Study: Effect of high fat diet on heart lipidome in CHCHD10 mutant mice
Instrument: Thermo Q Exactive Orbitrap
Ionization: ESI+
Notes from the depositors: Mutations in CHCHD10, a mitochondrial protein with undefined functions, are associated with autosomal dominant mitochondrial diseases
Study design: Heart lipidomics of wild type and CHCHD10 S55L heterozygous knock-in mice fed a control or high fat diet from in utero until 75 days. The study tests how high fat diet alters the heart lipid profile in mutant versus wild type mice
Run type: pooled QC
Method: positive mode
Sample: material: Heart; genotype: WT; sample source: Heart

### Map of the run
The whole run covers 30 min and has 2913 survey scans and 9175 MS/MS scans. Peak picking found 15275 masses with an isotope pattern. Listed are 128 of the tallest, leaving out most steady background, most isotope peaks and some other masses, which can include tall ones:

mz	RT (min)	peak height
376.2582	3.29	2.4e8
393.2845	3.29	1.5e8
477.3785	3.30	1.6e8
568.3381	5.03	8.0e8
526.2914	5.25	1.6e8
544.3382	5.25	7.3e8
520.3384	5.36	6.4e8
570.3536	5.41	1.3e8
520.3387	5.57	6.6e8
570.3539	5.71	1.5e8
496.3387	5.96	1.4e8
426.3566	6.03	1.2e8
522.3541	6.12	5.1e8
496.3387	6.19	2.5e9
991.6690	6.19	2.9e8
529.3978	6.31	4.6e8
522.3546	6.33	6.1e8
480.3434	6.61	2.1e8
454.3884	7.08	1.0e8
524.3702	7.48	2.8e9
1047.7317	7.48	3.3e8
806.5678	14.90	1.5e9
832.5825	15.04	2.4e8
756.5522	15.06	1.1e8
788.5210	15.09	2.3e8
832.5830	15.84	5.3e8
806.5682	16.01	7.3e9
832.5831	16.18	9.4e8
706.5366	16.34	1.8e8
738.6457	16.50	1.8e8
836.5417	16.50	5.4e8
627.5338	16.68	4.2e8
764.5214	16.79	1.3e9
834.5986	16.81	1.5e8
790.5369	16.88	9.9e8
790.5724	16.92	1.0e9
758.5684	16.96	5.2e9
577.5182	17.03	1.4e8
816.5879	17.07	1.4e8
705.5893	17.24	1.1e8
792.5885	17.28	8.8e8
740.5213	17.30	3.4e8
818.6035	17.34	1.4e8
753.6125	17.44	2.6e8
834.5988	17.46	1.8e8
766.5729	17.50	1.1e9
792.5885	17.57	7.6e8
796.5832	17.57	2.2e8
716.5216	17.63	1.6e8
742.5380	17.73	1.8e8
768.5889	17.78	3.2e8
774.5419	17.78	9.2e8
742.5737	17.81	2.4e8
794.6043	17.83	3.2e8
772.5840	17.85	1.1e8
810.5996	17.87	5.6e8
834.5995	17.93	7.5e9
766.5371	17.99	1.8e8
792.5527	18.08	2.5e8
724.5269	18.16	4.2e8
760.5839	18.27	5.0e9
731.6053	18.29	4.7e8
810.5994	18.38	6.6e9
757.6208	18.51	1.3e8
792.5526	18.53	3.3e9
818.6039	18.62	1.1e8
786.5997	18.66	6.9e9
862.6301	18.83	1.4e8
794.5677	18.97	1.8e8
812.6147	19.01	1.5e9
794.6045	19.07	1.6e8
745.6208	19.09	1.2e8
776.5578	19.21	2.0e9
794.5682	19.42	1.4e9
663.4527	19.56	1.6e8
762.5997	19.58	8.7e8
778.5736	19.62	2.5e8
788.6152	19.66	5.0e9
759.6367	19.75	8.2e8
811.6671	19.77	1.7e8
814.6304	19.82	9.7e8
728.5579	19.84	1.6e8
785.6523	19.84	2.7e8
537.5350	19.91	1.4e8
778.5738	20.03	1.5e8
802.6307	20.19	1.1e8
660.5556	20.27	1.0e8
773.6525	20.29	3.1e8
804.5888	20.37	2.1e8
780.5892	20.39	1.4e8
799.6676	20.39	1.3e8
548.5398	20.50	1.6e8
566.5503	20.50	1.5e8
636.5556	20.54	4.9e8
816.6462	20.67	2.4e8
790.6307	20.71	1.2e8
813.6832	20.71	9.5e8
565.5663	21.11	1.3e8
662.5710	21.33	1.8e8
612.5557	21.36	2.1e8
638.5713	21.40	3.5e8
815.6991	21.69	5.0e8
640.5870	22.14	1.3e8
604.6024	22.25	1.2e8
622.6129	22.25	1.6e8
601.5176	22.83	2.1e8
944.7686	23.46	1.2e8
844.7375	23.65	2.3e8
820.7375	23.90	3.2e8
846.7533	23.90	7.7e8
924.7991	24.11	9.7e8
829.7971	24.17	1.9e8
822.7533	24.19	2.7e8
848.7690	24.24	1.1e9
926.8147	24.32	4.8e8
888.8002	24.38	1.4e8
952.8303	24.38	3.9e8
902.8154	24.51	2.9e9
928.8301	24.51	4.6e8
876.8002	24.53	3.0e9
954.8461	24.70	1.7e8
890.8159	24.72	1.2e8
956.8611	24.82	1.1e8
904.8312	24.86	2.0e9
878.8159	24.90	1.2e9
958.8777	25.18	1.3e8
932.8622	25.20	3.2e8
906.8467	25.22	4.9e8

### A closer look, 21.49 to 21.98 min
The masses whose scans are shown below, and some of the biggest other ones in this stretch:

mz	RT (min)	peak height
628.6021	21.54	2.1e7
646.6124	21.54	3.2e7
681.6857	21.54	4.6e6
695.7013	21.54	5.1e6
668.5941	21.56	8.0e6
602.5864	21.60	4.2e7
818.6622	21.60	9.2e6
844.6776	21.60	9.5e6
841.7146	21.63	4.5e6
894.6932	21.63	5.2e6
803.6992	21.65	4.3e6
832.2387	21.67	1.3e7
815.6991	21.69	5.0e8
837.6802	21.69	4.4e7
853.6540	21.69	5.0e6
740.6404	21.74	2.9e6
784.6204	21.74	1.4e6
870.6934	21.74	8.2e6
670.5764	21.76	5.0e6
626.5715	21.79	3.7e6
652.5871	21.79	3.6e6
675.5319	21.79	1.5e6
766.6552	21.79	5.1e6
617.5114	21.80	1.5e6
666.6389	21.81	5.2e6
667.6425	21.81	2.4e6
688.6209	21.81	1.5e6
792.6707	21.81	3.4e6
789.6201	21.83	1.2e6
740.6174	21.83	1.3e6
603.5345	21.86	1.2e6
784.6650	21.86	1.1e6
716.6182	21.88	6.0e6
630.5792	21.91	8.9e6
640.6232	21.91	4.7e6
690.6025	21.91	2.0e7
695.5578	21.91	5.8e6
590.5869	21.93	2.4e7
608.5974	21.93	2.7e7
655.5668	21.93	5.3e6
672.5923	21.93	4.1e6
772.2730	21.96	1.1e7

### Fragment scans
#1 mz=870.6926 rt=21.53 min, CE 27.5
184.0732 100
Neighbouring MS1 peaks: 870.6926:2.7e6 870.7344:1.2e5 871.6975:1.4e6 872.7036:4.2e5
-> C50H97NO8P+; most likely C50H96NO8P as [M+H]+. No structure assigned. Class: Glycerophospholipids.

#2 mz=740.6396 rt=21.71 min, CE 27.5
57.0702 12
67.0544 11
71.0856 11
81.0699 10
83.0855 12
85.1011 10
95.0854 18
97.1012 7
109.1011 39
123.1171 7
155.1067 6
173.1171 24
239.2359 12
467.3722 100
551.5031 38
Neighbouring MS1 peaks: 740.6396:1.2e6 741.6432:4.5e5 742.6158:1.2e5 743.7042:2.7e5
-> Tentative composition C44H86NO7+.
Assigned peaks: 57.0702 C4H9+; 67.0544 C5H7+; 71.0856 C5H11+; 81.0699 C6H9+; 83.0855 C6H11+; 85.1011 C6H13+; 95.0854 C7H11+; 97.1012 C7H13+; 109.1011 C8H13+; 123.1171 C9H15+; 155.1067 C9H15O2+; 173.1171 C9H17O3+; 239.2359 C16H31O+; 467.3722 C28H51O5+; 551.5031 C35H67O4+

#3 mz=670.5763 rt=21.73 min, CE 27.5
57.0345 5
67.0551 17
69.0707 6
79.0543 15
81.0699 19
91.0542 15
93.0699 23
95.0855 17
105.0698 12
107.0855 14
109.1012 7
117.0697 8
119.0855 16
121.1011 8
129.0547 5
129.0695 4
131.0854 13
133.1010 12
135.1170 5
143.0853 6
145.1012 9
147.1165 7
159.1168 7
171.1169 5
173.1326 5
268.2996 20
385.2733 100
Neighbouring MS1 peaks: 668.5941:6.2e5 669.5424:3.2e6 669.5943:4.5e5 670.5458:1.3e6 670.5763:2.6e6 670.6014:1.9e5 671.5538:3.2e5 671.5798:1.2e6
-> C43H76NO4+; most likely C43H72O4 as [M+NH4]+. No structure assigned. Class: Glycerolipids.
Assigned peaks: 67.0551 C5H7+; 69.0707 C5H9+; 79.0543 C6H7+; 81.0699 C6H9+; 91.0542 C7H7+; 93.0699 C7H9+; 95.0855 C7H11+; 105.0698 C8H9+; 107.0855 C8H11+; 109.1012 C8H13+; 117.0697 C9H9+; 119.0855 C9H11+; 121.1011 C9H13+; 129.0547 C6H9O3+; 129.0695 C10H9+; 131.0854 C10H11+; 133.1010 C10H13+; 135.1170 C10H15+; 143.0853 C11H11+; 145.1012 C11H13+; 147.1165 C11H15+; 159.1168 C12H15+; 171.1169 C13H15+; 173.1326 C13H17+; 268.2996 C18H38N+; 385.2733 C25H37O3+

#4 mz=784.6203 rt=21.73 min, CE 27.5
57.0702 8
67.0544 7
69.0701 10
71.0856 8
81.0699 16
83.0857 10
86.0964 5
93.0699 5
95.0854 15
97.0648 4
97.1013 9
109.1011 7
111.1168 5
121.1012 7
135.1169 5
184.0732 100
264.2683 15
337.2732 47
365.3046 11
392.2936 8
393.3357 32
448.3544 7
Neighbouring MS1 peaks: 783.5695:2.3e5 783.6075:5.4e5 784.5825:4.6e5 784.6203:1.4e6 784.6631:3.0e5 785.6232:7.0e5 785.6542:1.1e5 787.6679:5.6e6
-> Tentative composition C45H87NO7P+. Class: Glycerophospholipids.
Assigned peaks: 57.0702 C4H9+; 67.0544 C5H7+; 69.0701 C5H9+; 71.0856 C5H11+; 81.0699 C6H9+; 83.0857 C6H11+; 86.0964 C5H12N+; 93.0699 C7H9+; 95.0854 C7H11+; 97.0648 C6H9O+; 97.1013 C7H13+; 109.1011 C8H13+; 111.1168 C8H15+; 121.1012 C9H13+; 135.1169 C10H15+; 264.2683 C18H34N+; 337.2732 C21H37O3+; 365.3046 C23H41O3+; 393.3357 C25H45O3+; 448.3544 C24H51NO4P+

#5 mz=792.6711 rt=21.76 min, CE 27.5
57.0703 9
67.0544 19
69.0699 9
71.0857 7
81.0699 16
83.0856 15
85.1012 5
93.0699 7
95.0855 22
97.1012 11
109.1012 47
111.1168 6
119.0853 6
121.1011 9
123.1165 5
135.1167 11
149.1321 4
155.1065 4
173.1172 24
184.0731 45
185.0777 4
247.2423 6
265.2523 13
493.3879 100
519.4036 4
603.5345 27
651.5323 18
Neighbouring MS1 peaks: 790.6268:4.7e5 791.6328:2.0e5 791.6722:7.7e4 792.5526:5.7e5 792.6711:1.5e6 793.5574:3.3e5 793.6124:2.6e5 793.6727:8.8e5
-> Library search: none. No formula scored well. Small ions: 173.1172 C9H17O3+, 135.1167 C10H15+, 121.1011 C9H13+, 119.0853 C9H11+, 111.1168 C8H15+, 109.1012 C8H13+, 97.1012 C7H13+, 95.0855 C7H11+, 93.0699 C7H9+, 83.0856 C6H11+, 81.0699 C6H9+, 71.0857 C5H11+, 69.0699 C5H9+, 67.0544 C5H7+, 57.0703 C4H9+.

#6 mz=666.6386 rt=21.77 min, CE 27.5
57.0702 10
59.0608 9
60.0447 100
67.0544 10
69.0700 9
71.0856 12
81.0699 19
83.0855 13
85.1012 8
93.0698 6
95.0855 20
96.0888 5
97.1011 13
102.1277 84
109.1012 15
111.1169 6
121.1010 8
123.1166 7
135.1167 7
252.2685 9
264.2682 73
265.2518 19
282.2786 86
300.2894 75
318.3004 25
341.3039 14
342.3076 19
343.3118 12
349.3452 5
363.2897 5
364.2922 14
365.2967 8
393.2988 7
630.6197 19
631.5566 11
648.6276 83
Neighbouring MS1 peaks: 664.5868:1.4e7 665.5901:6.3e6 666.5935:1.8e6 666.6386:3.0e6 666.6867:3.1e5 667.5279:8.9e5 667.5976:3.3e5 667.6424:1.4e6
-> Tentatively the lipid Cer 42:1;O3 (C42H83NO4, [M+H]+).
Assigned peaks: 57.0702 C4H9+; 60.0447 C2H6NO+; 67.0544 C5H7+; 69.0700 C5H9+; 71.0856 C5H11+; 81.0699 C6H9+; 83.0855 C6H11+; 85.1012 C6H13+; 93.0698 C7H9+; 95.0855 C7H11+; 97.1011 C7H13+; 102.1277 C6H16N+; 109.1012 C8H13+; 111.1169 C8H15+; 121.1010 C9H13+; 123.1166 C9H15+; 135.1167 C10H15+; 252.2685 C17H34N+; 264.2682 C18H34N+; 265.2518 C18H33O+; 282.2786 C18H36NO+; 300.2894 C18H38NO2+; 318.3004 C18H40NO3+; 341.3039 C21H41O3+; 349.3452 C24H45O+; 363.2897 C23H39O3+; 630.6197 C42H80NO2+ loss of 2 H2O; 648.6276 C42H82NO3+ loss of H2O

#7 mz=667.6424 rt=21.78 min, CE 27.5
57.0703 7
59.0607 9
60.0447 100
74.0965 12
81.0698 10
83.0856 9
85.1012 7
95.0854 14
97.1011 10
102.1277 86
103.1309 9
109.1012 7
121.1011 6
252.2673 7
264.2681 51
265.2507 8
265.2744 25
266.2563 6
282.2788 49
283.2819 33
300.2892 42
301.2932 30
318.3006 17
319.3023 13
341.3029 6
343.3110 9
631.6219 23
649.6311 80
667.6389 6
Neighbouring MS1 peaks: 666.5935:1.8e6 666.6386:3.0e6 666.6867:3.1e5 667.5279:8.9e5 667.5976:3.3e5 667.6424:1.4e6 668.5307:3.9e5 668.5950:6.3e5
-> Tentatively the lipid Cer 42:1;O3 (C42H83NO4, [M+H]+). The selected precursor is its M+1 isotope peak. The spectrum may be mixed.

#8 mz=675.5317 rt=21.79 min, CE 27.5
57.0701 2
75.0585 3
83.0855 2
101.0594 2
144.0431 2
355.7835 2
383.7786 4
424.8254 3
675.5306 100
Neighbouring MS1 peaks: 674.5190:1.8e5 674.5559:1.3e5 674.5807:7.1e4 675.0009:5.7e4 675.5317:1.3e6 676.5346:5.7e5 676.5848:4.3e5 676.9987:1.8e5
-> Appears at about the same time as scan 3, and the two masses fit one molecule, C43H72O4, as [M+NH4]+ there and [M+Na]+ here. The ion is then C43H72NaO4+.

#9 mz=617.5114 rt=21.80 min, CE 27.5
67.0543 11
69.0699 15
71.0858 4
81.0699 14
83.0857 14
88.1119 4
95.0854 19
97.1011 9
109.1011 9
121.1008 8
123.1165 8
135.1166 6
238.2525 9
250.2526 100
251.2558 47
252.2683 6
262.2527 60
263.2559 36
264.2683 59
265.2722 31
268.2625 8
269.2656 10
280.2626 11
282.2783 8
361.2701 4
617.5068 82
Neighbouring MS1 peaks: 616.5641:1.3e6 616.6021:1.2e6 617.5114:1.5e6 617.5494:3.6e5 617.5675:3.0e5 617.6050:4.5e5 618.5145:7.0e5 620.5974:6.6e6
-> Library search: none. No formula scored well. Small ions: 135.1166 C10H15+, 123.1165 C9H15+, 121.1008 C9H13+, 109.1011 C8H13+, 97.1011 C7H13+, 95.0854 C7H11+, 83.0857 C6H11+, 81.0699 C6H9+, 69.0699 C5H9+, 67.0543 C5H7+.

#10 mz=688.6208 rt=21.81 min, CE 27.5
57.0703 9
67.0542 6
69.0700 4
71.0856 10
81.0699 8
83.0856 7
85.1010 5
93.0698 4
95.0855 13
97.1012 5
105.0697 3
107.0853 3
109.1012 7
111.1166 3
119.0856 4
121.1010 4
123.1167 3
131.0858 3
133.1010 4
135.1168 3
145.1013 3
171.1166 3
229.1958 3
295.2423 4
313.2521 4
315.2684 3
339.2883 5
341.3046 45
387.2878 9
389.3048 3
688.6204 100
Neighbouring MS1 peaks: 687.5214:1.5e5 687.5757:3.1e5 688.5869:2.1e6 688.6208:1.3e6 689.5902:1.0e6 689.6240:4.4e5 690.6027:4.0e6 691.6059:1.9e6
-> Appears at about the same time as scan 6, and the two masses fit one molecule, C42H83NO4, as [M+H]+ there and [M+Na]+ here. Likely the lipid Cer 42:1;O3 (C42H83NO4, [M+Na]+). This ion alone may not settle the call. The spectrum may be mixed.
Assigned peaks: 57.0703 C4H9+; 67.0542 C5H7+; 69.0700 C5H9+; 71.0856 C5H11+; 81.0699 C6H9+; 83.0856 C6H11+; 85.1010 C6H13+; 93.0698 C7H9+; 95.0855 C7H11+; 97.1012 C7H13+; 105.0697 C8H9+; 107.0853 C8H11+; 109.1012 C8H13+; 111.1166 C8H15+; 119.0856 C9H11+; 121.1010 C9H13+; 123.1167 C9H15+; 131.0858 C10H11+; 133.1010 C10H13+; 135.1168 C10H15+; 145.1013 C11H13+; 171.1166 C13H15+; 229.1958 C17H25+; 295.2423 C22H31+; 313.2521 C22H33O+; 315.2684 C22H35O+; 339.2883 C21H39O3+; 341.3046 C21H41O3+; 688.6204 precursor

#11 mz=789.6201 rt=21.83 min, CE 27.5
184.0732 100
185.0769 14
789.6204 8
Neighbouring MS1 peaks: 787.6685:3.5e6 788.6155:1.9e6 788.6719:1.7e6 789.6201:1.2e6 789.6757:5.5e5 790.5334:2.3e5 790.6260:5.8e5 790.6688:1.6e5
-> Lipid PC 36:1 (C44H86NO8P, [M+H]+); chains and positions are not fixed. The selected precursor is its M+1 isotope peak.

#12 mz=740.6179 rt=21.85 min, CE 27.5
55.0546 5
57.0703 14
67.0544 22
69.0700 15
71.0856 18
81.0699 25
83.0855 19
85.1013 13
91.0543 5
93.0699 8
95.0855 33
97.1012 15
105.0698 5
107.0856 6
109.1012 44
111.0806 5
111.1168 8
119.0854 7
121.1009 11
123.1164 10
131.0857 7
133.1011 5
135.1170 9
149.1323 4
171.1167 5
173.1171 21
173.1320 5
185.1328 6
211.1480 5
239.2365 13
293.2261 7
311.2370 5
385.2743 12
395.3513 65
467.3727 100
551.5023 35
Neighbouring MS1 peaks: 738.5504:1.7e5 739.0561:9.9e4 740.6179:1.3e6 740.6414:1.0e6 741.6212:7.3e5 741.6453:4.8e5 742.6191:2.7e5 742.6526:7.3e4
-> Tentative composition C47H82NO5+.
Assigned peaks: 55.0546 C4H7+; 57.0703 C4H9+; 67.0544 C5H7+; 69.0700 C5H9+; 71.0856 C5H11+; 81.0699 C6H9+; 83.0855 C6H11+; 85.1013 C6H13+; 91.0543 C7H7+; 93.0699 C7H9+; 95.0855 C7H11+; 97.1012 C7H13+; 105.0698 C8H9+; 107.0856 C8H11+; 109.1012 C8H13+; 111.0806 C7H11O+; 111.1168 C8H15+; 119.0854 C9H11+; 121.1009 C9H13+; 123.1164 C9H15+; 131.0857 C10H11+; 133.1011 C10H13+; 135.1170 C10H15+; 149.1323 C11H17+; 171.1167 C13H15+; 173.1171 C9H17O3+; 173.1320 C13H17+; 185.1328 C14H17+; 211.1480 C16H19+; 239.2365 C16H31O+; 293.2261 C22H29+; 311.2370 C22H31O+; 385.2743 C25H37O3+; 395.3513 C25H47O3+; 467.3727 C28H51O5+; 551.5023 C35H67O4+

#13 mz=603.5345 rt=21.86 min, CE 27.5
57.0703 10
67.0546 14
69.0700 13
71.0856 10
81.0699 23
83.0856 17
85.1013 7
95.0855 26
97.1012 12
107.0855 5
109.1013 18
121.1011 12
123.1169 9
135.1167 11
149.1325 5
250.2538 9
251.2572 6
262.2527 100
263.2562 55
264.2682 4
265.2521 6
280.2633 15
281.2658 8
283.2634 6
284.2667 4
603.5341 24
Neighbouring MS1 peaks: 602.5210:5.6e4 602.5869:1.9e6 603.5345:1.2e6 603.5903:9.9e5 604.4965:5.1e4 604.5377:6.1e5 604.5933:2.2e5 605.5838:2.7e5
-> Tentative composition C39H71O4+. This spectrum alone may not be enough to confirm it.

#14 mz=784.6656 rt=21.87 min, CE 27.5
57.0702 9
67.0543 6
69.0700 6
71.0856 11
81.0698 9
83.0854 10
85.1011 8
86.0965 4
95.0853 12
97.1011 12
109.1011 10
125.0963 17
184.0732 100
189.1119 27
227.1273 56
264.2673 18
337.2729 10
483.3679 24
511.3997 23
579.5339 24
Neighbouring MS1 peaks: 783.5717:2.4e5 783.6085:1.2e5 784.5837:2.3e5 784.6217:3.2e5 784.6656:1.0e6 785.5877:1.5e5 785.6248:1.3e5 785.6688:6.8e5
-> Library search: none. No formula scored well. Small ions: 125.0963 C8H13O+, 109.1011 C8H13+, 97.1011 C7H13+, 95.0853 C7H11+, 85.1011 C6H13+, 83.0854 C6H11+, 81.0698 C6H9+, 71.0856 C5H11+, 69.0700 C5H9+, 67.0543 C5H7+, 57.0702 C4H9+.

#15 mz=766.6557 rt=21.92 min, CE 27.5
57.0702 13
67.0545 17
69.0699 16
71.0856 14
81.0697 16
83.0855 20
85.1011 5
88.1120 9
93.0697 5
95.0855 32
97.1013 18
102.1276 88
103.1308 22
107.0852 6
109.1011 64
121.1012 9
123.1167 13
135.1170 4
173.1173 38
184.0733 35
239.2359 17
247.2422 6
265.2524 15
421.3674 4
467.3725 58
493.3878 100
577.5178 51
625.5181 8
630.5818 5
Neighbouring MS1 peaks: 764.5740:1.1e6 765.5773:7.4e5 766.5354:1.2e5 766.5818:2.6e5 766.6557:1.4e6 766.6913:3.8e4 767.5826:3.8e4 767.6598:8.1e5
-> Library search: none. No formula scored well. Small ions: 173.1173 C9H17O3+, 123.1167 C9H15+, 121.1012 C9H13+, 109.1011 C8H13+, 107.0852 C8H11+, 102.1276 C6H16N+, 97.1013 C7H13+, 95.0855 C7H11+, 88.1120 C5H14N+, 83.0855 C6H11+, 81.0697 C6H9+, 71.0856 C5H11+, 69.0699 C5H9+, 67.0545 C5H7+, 57.0702 C4H9+.

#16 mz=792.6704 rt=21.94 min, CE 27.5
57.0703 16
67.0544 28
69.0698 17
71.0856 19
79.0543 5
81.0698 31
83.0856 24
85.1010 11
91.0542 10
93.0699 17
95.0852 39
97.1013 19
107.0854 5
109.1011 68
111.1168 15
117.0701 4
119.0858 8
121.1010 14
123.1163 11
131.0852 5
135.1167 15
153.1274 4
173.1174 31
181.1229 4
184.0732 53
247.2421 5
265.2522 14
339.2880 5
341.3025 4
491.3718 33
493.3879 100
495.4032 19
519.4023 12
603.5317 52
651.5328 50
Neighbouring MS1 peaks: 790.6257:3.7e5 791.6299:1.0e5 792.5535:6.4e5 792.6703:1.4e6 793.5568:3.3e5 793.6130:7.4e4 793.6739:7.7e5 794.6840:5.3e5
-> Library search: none. No formula scored well. Small ions: 173.1174 C9H17O3+, 135.1167 C10H15+, 131.0852 C10H11+, 123.1163 C9H15+, 121.1010 C9H13+, 119.0858 C9H11+, 111.1168 C8H15+, 109.1011 C8H13+, 107.0854 C8H11+, 97.1013 C7H13+, 95.0852 C7H11+, 93.0699 C7H9+, 91.0542 C7H7+, 85.1010 C6H13+, 83.0856 C6H11+, 81.0698 C6H9+, 71.0856 C5H11+, 69.0698 C5H9+, 67.0544 C5H7+, 57.0703 C4H9+.

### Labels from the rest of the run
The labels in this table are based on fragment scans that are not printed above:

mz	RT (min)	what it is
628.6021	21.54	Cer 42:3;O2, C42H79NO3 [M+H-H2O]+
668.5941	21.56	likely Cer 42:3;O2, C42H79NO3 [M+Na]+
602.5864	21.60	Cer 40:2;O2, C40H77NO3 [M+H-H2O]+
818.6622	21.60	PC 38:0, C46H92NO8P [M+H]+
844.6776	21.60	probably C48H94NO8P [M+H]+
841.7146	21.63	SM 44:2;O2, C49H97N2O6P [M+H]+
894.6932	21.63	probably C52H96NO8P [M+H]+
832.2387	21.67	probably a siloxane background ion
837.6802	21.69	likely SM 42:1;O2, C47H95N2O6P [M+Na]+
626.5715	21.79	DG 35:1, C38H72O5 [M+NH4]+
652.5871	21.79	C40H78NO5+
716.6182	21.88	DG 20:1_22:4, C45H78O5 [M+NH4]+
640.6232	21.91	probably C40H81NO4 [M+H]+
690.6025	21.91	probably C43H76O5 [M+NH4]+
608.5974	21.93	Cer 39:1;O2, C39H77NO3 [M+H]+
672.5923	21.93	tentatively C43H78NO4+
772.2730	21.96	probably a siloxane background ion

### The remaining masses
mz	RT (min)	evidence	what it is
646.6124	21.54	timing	probably [M+H]+ of the molecule that gives 668.5941 (likely Cer 42:3;O2)
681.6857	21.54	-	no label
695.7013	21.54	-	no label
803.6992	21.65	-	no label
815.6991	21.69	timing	probably [M+H]+ of the molecule that gives 837.6802 (likely SM 42:1;O2)
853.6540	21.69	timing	probably [M+K]+ of the molecule that gives 837.6802 (likely SM 42:1;O2)
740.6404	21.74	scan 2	tentatively C44H86NO7+
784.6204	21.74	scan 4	tentatively C45H87NO7P+
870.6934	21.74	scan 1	probably C50H96NO8P [M+H]+
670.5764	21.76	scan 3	probably C43H72O4 [M+NH4]+
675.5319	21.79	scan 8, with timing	probably [M+Na]+ of the molecule that gives 670.5764 (C43H72O4)
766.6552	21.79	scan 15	no label
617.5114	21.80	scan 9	no label
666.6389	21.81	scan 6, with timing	probably [M+H]+ of the molecule that gives 688.6209 (likely Cer 42:1;O3)
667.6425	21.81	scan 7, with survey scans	probably an isotope peak of 666.6389
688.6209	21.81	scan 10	likely Cer 42:1;O3, C42H83NO4 [M+Na]+ (the spectrum may be mixed)
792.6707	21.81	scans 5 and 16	no label
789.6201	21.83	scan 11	perhaps an isotope peak of C44H87NO8P+
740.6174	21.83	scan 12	tentatively C47H82NO5+
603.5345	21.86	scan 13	tentatively C39H71O4+
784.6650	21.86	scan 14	no label
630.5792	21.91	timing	probably [M+Na]+ of the molecule that gives 608.5974 (Cer 39:1;O2)
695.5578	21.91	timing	probably [M+Na]+ of the molecule that gives 690.6025 (C43H76O5)
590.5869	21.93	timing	probably [M+H-H2O]+ of the molecule that gives 608.5974 (Cer 39:1;O2)
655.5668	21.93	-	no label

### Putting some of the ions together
- At 21.56 min, 2 masses probably come from one molecule, likely Cer 42:3;O2 (C42H79NO3): 668.5941 [M+Na]+ and 646.6124 [M+H]+.
- At 21.69 min, 3 masses probably come from one molecule, likely SM 42:1;O2 (C47H95N2O6P): 837.6802 [M+Na]+, 815.6991 [M+H]+ and 853.6540 [M+K]+.
- At 21.76 min, 2 masses probably come from one molecule, C43H72O4: 670.5764 [M+NH4]+ and 675.5319 [M+Na]+.
- At 21.81 min, 2 masses probably come from one molecule, likely Cer 42:1;O3 (C42H83NO4): 688.6209 [M+Na]+ and 666.6389 [M+H]+.
- At 21.91 min, 2 masses probably come from one molecule, C43H76O5: 690.6025 [M+NH4]+ and 695.5578 [M+Na]+.
- At 21.93 min, 3 masses probably come from one molecule, Cer 39:1;O2 (C39H77NO3): 608.5974 [M+H]+, 630.5792 [M+Na]+ and 590.5869 [M+H-H2O]+.